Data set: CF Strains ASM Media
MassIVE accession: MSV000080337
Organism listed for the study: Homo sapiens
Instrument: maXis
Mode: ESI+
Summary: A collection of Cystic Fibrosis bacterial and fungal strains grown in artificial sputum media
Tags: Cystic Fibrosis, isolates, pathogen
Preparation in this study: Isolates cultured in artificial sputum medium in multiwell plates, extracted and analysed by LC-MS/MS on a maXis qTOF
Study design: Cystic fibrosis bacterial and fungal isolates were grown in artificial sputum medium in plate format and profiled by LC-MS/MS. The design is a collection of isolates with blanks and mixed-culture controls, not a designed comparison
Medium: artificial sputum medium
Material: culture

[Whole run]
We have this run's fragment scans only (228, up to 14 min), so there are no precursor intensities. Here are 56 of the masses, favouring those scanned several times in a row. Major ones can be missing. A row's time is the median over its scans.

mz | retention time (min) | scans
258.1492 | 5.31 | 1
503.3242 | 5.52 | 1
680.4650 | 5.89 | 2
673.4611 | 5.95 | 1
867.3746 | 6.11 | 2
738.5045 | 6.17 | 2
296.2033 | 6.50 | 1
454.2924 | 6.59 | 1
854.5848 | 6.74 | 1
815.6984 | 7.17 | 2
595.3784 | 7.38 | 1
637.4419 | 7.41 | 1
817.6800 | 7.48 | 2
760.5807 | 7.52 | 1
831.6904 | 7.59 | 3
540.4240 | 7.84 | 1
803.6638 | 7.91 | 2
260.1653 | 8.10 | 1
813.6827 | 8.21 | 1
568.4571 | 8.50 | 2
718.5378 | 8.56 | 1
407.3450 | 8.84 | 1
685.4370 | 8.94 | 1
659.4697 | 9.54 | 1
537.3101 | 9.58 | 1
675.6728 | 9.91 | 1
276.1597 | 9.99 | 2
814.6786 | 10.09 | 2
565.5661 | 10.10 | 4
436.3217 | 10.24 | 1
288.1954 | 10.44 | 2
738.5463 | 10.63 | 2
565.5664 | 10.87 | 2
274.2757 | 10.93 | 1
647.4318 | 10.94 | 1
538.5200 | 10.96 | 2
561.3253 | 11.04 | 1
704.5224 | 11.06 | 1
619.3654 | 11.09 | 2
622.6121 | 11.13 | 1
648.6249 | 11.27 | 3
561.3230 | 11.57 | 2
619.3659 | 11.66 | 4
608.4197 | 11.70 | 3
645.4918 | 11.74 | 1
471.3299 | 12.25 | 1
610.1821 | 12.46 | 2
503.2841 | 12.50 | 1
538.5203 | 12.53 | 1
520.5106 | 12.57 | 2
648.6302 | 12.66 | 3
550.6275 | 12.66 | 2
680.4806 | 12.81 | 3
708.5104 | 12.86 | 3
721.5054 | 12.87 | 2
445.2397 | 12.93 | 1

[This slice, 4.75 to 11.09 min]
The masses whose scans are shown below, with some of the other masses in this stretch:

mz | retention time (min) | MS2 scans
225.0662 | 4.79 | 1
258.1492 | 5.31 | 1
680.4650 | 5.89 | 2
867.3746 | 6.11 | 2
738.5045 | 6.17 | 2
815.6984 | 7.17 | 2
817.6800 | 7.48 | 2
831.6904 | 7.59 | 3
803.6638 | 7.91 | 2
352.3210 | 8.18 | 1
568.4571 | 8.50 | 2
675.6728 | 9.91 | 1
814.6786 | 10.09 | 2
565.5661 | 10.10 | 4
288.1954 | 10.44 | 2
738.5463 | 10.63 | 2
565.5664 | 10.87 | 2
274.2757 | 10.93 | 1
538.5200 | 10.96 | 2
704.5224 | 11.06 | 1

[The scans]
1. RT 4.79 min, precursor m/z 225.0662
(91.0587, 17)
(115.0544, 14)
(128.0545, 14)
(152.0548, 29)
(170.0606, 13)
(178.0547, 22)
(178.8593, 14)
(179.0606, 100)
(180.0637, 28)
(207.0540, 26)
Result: [M+H]+ of C13H8N2O2; best candidate, uncertain: phenazine-1-carboxylic acid, O=C(O)c1cccc2nc3ccccc3nc12. Much of the strong signal is not assigned to this ion.

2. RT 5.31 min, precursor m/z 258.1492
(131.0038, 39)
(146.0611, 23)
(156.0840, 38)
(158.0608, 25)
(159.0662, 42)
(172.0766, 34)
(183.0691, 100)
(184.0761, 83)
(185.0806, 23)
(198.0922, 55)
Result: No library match. Ranked ion formulas (unconfirmed): C16H20NO2+, score 0.91. The first would be C16H19NO2 as [M+H]+. If C16H20NO2+: assigned product ions: 198.0922 C13H12NO+, 184.0761 C12H10NO+, 172.0766 C11H10NO+, 158.0608 C10H8NO+, 146.0611 C9H8NO+.

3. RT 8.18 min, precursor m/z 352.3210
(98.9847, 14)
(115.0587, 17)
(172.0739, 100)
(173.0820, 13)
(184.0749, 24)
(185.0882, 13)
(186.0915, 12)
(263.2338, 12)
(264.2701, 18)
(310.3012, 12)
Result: Best ion formula, uncertain: C22H42NO2+. Much of the strong signal is not assigned to this ion.

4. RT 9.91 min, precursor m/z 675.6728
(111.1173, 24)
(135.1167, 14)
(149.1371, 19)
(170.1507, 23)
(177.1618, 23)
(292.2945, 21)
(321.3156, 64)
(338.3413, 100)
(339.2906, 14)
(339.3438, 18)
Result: Ion formula C44H87N2O2+; adduct and structure open. A better scan would help confirm this.

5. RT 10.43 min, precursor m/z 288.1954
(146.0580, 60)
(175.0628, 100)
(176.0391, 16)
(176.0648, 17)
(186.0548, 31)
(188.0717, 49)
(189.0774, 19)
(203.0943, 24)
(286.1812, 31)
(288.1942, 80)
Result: Ion formula C18H26NO2+; adduct and structure open.

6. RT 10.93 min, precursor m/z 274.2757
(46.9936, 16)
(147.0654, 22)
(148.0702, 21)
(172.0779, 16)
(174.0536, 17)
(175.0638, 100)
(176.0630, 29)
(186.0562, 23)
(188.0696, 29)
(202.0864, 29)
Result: Best ion formula, uncertain: C16H36NO2+. A better scan would help confirm this. Much of the strong signal is not assigned to this ion.

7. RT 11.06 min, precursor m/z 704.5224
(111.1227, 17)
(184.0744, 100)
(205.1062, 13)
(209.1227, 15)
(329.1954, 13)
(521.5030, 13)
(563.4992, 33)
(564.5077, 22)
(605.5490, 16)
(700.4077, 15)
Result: Best ion formula, uncertain: C38H75NO8P+.

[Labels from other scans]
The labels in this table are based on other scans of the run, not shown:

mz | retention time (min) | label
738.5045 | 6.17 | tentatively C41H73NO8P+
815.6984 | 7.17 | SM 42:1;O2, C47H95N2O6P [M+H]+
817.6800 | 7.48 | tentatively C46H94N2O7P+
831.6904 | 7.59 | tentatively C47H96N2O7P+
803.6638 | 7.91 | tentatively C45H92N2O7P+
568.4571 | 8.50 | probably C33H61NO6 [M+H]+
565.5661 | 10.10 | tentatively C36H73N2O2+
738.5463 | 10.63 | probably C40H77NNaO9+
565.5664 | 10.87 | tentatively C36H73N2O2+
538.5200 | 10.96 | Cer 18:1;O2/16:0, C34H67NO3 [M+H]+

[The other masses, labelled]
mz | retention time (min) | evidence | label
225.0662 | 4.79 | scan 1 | tentatively phenazine-1-carboxylic acid, C13H8N2O2 [M+H]+ (the spectrum may be mixed)
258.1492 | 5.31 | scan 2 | unassigned
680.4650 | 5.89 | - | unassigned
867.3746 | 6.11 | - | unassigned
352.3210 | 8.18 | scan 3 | tentatively C22H42NO2+ (the spectrum may be mixed)
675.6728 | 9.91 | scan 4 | probably C44H87N2O2+
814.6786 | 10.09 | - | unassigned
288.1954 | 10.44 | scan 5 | probably C18H26NO2+
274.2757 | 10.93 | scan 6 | tentatively C16H36NO2+ (the spectrum may be mixed)
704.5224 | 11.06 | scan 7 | tentatively C38H75NO8P+